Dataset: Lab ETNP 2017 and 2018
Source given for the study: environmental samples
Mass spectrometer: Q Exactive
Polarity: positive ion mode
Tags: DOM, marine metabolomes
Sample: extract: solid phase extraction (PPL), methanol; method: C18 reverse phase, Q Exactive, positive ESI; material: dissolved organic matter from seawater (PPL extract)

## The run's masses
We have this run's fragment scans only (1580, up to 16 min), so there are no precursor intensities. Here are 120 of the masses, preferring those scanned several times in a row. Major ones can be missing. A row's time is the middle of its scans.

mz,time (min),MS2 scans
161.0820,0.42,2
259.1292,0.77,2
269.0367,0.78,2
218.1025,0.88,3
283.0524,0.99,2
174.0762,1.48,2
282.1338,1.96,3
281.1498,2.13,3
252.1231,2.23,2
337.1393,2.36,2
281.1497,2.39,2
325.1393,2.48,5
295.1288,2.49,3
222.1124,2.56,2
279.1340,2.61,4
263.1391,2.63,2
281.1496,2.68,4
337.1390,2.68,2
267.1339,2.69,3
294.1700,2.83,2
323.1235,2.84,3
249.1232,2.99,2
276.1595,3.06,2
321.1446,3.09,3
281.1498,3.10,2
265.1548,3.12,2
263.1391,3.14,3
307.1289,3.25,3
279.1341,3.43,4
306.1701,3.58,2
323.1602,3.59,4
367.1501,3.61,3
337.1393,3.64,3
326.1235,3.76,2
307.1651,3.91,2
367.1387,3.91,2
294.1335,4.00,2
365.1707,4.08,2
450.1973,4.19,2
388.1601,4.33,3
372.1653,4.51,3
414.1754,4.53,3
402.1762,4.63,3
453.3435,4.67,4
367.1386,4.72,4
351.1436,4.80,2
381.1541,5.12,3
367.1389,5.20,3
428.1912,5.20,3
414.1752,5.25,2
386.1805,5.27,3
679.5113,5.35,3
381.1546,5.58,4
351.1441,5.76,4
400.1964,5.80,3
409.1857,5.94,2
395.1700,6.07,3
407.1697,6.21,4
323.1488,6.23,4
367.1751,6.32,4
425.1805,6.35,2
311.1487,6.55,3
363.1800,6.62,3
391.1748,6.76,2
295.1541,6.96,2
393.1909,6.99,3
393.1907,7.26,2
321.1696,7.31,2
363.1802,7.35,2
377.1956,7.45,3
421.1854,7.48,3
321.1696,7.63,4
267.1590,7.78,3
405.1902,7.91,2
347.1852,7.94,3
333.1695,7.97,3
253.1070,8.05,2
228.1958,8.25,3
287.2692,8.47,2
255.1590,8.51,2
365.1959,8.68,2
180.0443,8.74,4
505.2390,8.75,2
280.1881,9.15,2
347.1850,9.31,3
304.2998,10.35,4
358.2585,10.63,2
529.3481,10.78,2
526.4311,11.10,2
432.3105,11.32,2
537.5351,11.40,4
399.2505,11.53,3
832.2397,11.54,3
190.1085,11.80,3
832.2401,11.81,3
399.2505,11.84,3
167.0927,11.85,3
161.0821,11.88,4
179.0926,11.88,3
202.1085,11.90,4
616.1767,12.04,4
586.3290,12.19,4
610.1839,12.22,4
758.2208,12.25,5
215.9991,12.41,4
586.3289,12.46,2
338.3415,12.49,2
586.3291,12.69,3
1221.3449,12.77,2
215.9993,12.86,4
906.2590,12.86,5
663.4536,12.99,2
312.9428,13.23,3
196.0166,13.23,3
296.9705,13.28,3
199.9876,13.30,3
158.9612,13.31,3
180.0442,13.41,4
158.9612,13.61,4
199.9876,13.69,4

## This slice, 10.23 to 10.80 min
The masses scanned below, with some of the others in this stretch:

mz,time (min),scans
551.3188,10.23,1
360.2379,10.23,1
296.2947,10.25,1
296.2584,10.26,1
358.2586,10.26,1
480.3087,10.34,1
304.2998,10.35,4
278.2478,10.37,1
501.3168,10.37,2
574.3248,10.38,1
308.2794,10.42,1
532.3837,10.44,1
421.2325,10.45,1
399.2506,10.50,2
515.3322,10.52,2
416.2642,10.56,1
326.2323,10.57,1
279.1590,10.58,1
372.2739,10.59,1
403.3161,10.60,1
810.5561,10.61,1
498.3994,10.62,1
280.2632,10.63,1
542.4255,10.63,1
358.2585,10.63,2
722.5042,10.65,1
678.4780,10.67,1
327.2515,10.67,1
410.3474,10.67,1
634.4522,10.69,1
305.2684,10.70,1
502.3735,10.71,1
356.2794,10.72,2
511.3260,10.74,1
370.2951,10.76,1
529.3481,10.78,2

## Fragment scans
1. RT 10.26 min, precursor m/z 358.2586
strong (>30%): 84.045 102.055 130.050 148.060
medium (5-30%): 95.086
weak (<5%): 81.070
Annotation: C19H35NO5, [M+H]+, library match (level 2). SMILES C(C)CCCCCCCCCCCC(=O)NC(CCC(=O)O)C(=O)O Chain, branch and double-bond positions are not determined.
Annotated peaks: 81.070 C6H9+; 84.045 C4H6NO+; 95.086 C7H11+; 102.055 C4H8NO2+; 130.050 C5H8NO3+; 148.060 C5H10NO4+

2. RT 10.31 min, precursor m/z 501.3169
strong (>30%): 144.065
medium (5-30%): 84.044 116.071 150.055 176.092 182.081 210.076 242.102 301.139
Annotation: C25H45N2O8+; most likely C25H44N2O8 as [M+H]+. No structure assigned. Confidence 0.99. Likely class: Carboxylic acids and derivatives.
Annotated peaks: 84.044 C4H6NO+; 116.071 C5H10NO2+; 144.065 C6H10NO3+; 150.055 C8H8NO2+; 176.092 C7H14NO4+; 182.081 C9H12NO3+; 210.076 C10H12NO4+; 242.102 C11H16NO5+; 301.139 C13H21N2O6+
Possible structures for C25H44N2O8 [M+H]+ (probability): CCCCCCCCCCCC(=O)NC(CCC(=O)NC(CCC(=O)OC)C(=O)OC)C(=O)OC (in silico): 17%; other: 83%

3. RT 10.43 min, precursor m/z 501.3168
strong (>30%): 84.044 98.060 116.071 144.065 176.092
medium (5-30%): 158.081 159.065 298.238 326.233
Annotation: C25H45N2O8+; most likely C25H44N2O8 as [M+H]+. No structure assigned. Confidence 0.97.
Annotated peaks: 84.044 C4H6NO+; 98.060 C5H8NO+; 116.071 C5H10NO2+; 144.065 C6H10NO3+; 158.081 C7H12NO3+; 159.065 C7H11O4+; 176.092 C7H14NO4+; 298.238 C17H32NO3+; 326.233 C18H32NO4+ (C7H13NO4 lost)

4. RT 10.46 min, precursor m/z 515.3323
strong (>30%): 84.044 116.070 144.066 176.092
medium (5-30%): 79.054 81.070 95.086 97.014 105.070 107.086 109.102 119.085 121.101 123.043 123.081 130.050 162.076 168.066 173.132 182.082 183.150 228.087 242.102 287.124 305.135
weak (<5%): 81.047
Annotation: C26H47N2O8+; most likely C26H46N2O8 as [M+H]+. No structure assigned. Confidence 0.95. Likely class: Carboxylic acids and derivatives.
Annotated peaks: 79.054 C6H7+; 81.070 C6H9+; 84.044 C4H6NO+; 95.086 C7H11+; 105.070 C8H9+; 107.086 C8H11+; 109.102 C8H13+; 116.070 C5H10NO2+; 119.085 C9H11+; 121.101 C9H13+; 123.043 C7H7O2+; 123.081 C8H11O+; 130.050 C5H8NO3+; 144.066 C6H10NO3+; 162.076 C6H12NO4+; 168.066 C8H10NO3+; 173.132 C13H17+; 176.092 C7H14NO4+; 182.082 C9H12NO3+; 228.087 C10H14NO5+; 242.102 C11H16NO5+; 287.124 C12H19N2O6+; 305.135 C12H21N2O7+

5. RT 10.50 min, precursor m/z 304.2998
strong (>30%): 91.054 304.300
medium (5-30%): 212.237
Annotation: The ion is C21H38N+. Confidence 1.00.
Annotated peaks: 91.054 C7H7+; 212.237 C14H30N+ (C7H8 lost); 304.300 C21H38N+ (precursor)

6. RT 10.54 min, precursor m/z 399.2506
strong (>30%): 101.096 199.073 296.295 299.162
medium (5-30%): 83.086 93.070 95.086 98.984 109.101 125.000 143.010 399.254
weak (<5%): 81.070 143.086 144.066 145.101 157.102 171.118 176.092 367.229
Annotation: Likely Tri(butoxyethyl)phosphate, CCCCOCCOP(=O)(OCCOCCCC)OCCOCCCC (C18H39O7P, [M+H]+). Confidence 0.89.
Annotated peaks: 81.070 C6H9+; 83.086 C6H11+; 93.070 C7H9+; 95.086 C7H11+; 98.984 H4O4P+; 101.096 C6H13O+; 109.101 C8H13+; 125.000 C2H6O4P+; 143.010 C2H8O5P+; 143.086 C11H11+; 145.101 C11H13+; 157.102 C12H13+; 171.118 C13H15+; 199.073 C6H16O5P+; 299.162 C12H28O6P+ (C6H12O lost); 399.254 C18H40O7P+ (precursor)
Possible structures for C18H39O7P [M+H]+ (probability): Tri(butoxyethyl)phosphate, CCCCOCCOP(=O)(OCCOCCCC)OCCOCCCC: 89%; other: 11%

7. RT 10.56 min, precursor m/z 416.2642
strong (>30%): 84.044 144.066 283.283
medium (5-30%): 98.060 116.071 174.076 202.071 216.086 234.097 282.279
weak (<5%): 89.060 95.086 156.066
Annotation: C21H38NO7+; most likely C21H37NO7 as [M+H]+. No structure assigned. Confidence 0.90. Likely class: Carboxylic acids and derivatives.
Annotated peaks: 84.044 C4H6NO+; 89.060 C4H9O2+; 95.086 C7H11+; 98.060 C5H8NO+; 116.071 C5H10NO2+; 144.066 C6H10NO3+; 156.066 C7H10NO3+; 174.076 C7H12NO4+; 202.071 C8H12NO5+; 216.086 C9H14NO5+; 234.097 C9H16NO6+ (C12H22O lost); 282.279 C18H36NO+ (C3H2O6 lost)

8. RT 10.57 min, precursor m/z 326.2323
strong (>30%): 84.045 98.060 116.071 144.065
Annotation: The ion is C18H32NO4+. Confidence 1.00.
Annotated peaks: 84.045 C4H6NO+; 98.060 C5H8NO+; 116.071 C5H10NO2+; 144.065 C6H10NO3+ (C12H22O lost)

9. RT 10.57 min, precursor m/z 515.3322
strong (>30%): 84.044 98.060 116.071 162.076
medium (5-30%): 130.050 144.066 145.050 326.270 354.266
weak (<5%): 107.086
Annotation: C26H47N2O8+; most likely C26H46N2O8 as [M+H]+. No structure assigned. Confidence 0.85. Likely class: Carboxylic acids and derivatives. A better scan would help confirm this.
Annotated peaks: 84.044 C4H6NO+; 98.060 C5H8NO+; 107.086 C8H11+; 116.071 C5H10NO2+; 130.050 C5H8NO3+; 144.066 C6H10NO3+; 145.050 C6H9O4+; 162.076 C6H12NO4+; 326.270 C19H36NO3+ (C7H11NO5 lost); 354.266 C23H34N2O+•

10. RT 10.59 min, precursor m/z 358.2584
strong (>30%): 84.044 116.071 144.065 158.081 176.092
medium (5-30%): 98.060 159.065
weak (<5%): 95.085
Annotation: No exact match. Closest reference: aminoadipic-acid-C12:0, CCCCCCCCCCCC(=O)NC(CCCC(=O)O)C(=O)O ([M+H]+ 344.2431), shifted by +14.0157 (+CH2). Ion C19H36NO5+, neutral C19H35NO5. Probably one more CH2 (methylated form or homolog); the site is not known.
Annotated peaks: 84.044 C4H6NO+; 95.085 C7H11+; 98.060 C5H8NO+; 116.071 C5H10NO2+; 144.065 C6H10NO3+; 158.081 C7H12NO3+; 159.065 C7H11O4+ (C12H25NO lost); 176.092 C7H14NO4+ (C12H22O lost)

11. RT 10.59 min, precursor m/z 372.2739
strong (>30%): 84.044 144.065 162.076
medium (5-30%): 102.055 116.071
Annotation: C20H38NO5+; most likely C20H37NO5 as [M+H]+. No structure assigned. Confidence 0.99.
Annotated peaks: 84.044 C4H6NO+; 102.055 C4H8NO2+; 116.071 C5H10NO2+; 144.065 C6H10NO3+; 162.076 C6H12NO4+
Possible structures for C20H37NO5 [M+H]+ (probability): 5-methoxy-5-oxo-4-(tetradecanoylamino)pentanoic acid, CCCCCCCCCCCCCC(=O)NC(CCC(=O)O)C(=O)OC: 18%; other: 82%

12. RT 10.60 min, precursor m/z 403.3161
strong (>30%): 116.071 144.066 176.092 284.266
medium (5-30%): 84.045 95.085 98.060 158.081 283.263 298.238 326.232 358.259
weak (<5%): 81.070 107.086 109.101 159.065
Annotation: C21H43N2O5+; most likely C21H39NO5 as [M+NH4]+. No structure assigned. Confidence 0.96.
Annotated peaks: 81.070 C6H9+; 84.045 C4H6NO+; 95.085 C7H11+; 98.060 C5H8NO+; 107.086 C8H11+; 109.101 C8H13+; 116.071 C5H10NO2+; 144.066 C6H10NO3+; 158.081 C7H12NO3+; 159.065 C7H11O4+; 176.092 C7H14NO4+; 283.263 C18H35O2+ (C3H8N2O3 lost); 298.238 C17H32NO3+ (C4H11NO2 lost); 326.232 C18H32NO4+; 358.259 C19H36NO5+ (C2H7N lost)

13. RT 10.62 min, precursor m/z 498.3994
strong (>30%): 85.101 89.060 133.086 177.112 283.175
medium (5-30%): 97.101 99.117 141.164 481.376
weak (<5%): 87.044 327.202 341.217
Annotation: C25H56NO8+; most likely C25H52O8 as [M+NH4]+. No structure assigned. Confidence 0.94.
Annotated peaks: 85.101 C6H13+; 87.044 C4H7O2+; 89.060 C4H9O2+; 97.101 C7H13+; 99.117 C7H15+; 133.086 C6H13O3+; 141.164 C10H21+; 177.112 C8H17O4+; 283.175 C12H27O7+; 327.202 C14H31O8+ (C11H25N lost); 341.217 C15H33O8+ (C10H23N lost)
Possible structures for C25H52O8 [M+NH4]+ (probability): CCCCCCCCCCCOCCOCCOCCOCCOCCOCCOCCO: 37%; other: 63%

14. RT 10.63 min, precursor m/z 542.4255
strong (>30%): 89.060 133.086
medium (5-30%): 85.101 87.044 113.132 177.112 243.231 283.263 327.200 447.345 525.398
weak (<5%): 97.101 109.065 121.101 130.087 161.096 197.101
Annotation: C27H60NO9+; most likely C27H56O9 as [M+NH4]+. No structure assigned. Confidence 0.93.
Annotated peaks: 85.101 C6H13+; 87.044 C4H7O2+; 89.060 C4H9O2+; 97.101 C7H13+; 109.065 C7H9O+; 113.132 C8H17+; 121.101 C9H13+; 133.086 C6H13O3+; 161.096 C11H13O+; 177.112 C8H17O4+; 243.231 C15H31O2+; 283.263 C18H35O2+; 525.398 C27H57O9+ (NH3 lost)

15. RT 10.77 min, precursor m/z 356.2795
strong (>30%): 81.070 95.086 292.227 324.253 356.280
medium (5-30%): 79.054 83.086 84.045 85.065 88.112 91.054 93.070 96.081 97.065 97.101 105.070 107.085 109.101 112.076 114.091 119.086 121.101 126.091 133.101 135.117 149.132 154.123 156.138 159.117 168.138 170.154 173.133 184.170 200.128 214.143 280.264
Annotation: The ion is C20H38NO4+. Confidence 1.00.
Annotated peaks: 79.054 C6H7+; 81.070 C6H9+; 83.086 C6H11+; 84.045 C4H6NO+; 85.065 C5H9O+; 88.112 C5H14N+; 91.054 C7H7+; 93.070 C7H9+; 95.086 C7H11+; 96.081 C6H10N+; 97.065 C6H9O+; 97.101 C7H13+; 105.070 C8H9+; 107.085 C8H11+; 109.101 C8H13+; 112.076 C6H10NO+; 114.091 C6H12NO+; 119.086 C9H11+; 121.101 C9H13+; 126.091 C7H12NO+; 133.101 C10H13+; 135.117 C10H15+; 149.132 C11H17+; 154.123 C9H16NO+; 156.138 C9H18NO+; 159.117 C12H15+; 168.138 C10H18NO+ (C10H20O3 lost); 170.154 C10H20NO+ (C10H18O3 lost); 173.133 C13H17+; 184.170 C11H22NO+ (C9H16O3 lost); 200.128 C10H18NO3+ (C10H20O lost); 214.143 C11H20NO3+ (C9H18O lost); 280.264 C18H34NO+ (C2H4O3 lost); 292.227 C18H30NO2+; 324.253 C19H34NO3+ (CH4O lost); 356.280 C20H38NO4+ (precursor)

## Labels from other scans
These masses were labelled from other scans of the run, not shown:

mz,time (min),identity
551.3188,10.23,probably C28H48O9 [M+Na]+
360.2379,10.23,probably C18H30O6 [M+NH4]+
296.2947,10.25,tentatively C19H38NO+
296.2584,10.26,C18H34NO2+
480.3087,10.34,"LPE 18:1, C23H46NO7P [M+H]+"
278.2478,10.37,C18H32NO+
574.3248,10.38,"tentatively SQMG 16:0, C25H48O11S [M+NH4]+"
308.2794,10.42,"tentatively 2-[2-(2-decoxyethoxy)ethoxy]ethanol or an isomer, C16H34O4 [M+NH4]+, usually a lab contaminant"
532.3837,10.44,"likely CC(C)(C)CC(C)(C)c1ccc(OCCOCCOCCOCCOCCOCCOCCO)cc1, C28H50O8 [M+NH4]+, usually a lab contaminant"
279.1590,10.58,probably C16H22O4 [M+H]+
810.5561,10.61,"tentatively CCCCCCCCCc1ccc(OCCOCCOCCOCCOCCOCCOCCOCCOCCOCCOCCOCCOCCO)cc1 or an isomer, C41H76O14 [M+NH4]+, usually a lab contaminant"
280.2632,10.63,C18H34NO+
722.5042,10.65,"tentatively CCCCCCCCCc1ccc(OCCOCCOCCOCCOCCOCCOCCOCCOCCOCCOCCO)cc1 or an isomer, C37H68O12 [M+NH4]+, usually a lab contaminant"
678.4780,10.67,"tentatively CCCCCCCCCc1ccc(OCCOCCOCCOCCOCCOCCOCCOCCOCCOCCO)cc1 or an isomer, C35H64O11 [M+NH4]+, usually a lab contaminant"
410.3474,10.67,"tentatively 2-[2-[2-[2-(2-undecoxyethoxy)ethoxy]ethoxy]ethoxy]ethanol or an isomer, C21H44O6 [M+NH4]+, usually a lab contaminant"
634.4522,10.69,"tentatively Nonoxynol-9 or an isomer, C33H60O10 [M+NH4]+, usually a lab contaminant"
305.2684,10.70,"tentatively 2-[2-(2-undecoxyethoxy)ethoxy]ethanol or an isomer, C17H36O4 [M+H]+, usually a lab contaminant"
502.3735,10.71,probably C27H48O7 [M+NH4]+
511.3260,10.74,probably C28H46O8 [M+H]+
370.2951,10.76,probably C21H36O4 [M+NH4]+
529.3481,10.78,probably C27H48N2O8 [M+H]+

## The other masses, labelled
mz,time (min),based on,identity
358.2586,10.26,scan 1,"putatively CCCCCCCCCCCCCC(=O)NC(CCC(=O)O)C(=O)O or an isomer, C19H35NO5 [M+H]+"
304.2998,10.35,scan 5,C21H38N+
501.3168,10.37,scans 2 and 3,probably C25H44N2O8 [M+H]+
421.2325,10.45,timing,"probably [M+Na]+ of the molecule that gives 399.2506 (likely Tri(butoxyethyl)phosphate), usually a lab contaminant"
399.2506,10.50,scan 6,"likely Tri(butoxyethyl)phosphate, C18H39O7P [M+H]+, usually a lab contaminant"
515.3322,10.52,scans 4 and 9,probably C26H46N2O8 [M+H]+
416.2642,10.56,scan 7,probably C21H37NO7 [M+H]+
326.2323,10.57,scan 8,C18H32NO4+
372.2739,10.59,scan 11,probably C20H37NO5 [M+H]+
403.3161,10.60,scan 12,probably C21H39NO5 [M+NH4]+
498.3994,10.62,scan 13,probably C25H52O8 [M+NH4]+
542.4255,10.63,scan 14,probably C27H56O9 [M+NH4]+
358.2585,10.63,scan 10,probably C19H35NO5 [M+H]+
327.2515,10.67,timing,"probably [M+Na]+ of the molecule that gives 305.2684 (tentatively 2-[2-(2-undecoxyethoxy)ethoxy]ethanol or an isomer), usually a lab contaminant"
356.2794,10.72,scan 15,C20H38NO4+

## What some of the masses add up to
- At 10.50 min, 2 masses probably come from one molecule, likely Tri(butoxyethyl)phosphate (C18H39O7P), usually a lab contaminant: 399.2506 [M+H]+ and 421.2325 [M+Na]+.
- At 10.70 min, 2 masses probably come from one molecule, tentatively 2-[2-(2-undecoxyethoxy)ethoxy]ethanol or an isomer (C17H36O4), usually a lab contaminant: 305.2684 [M+H]+ and 327.2515 [M+Na]+.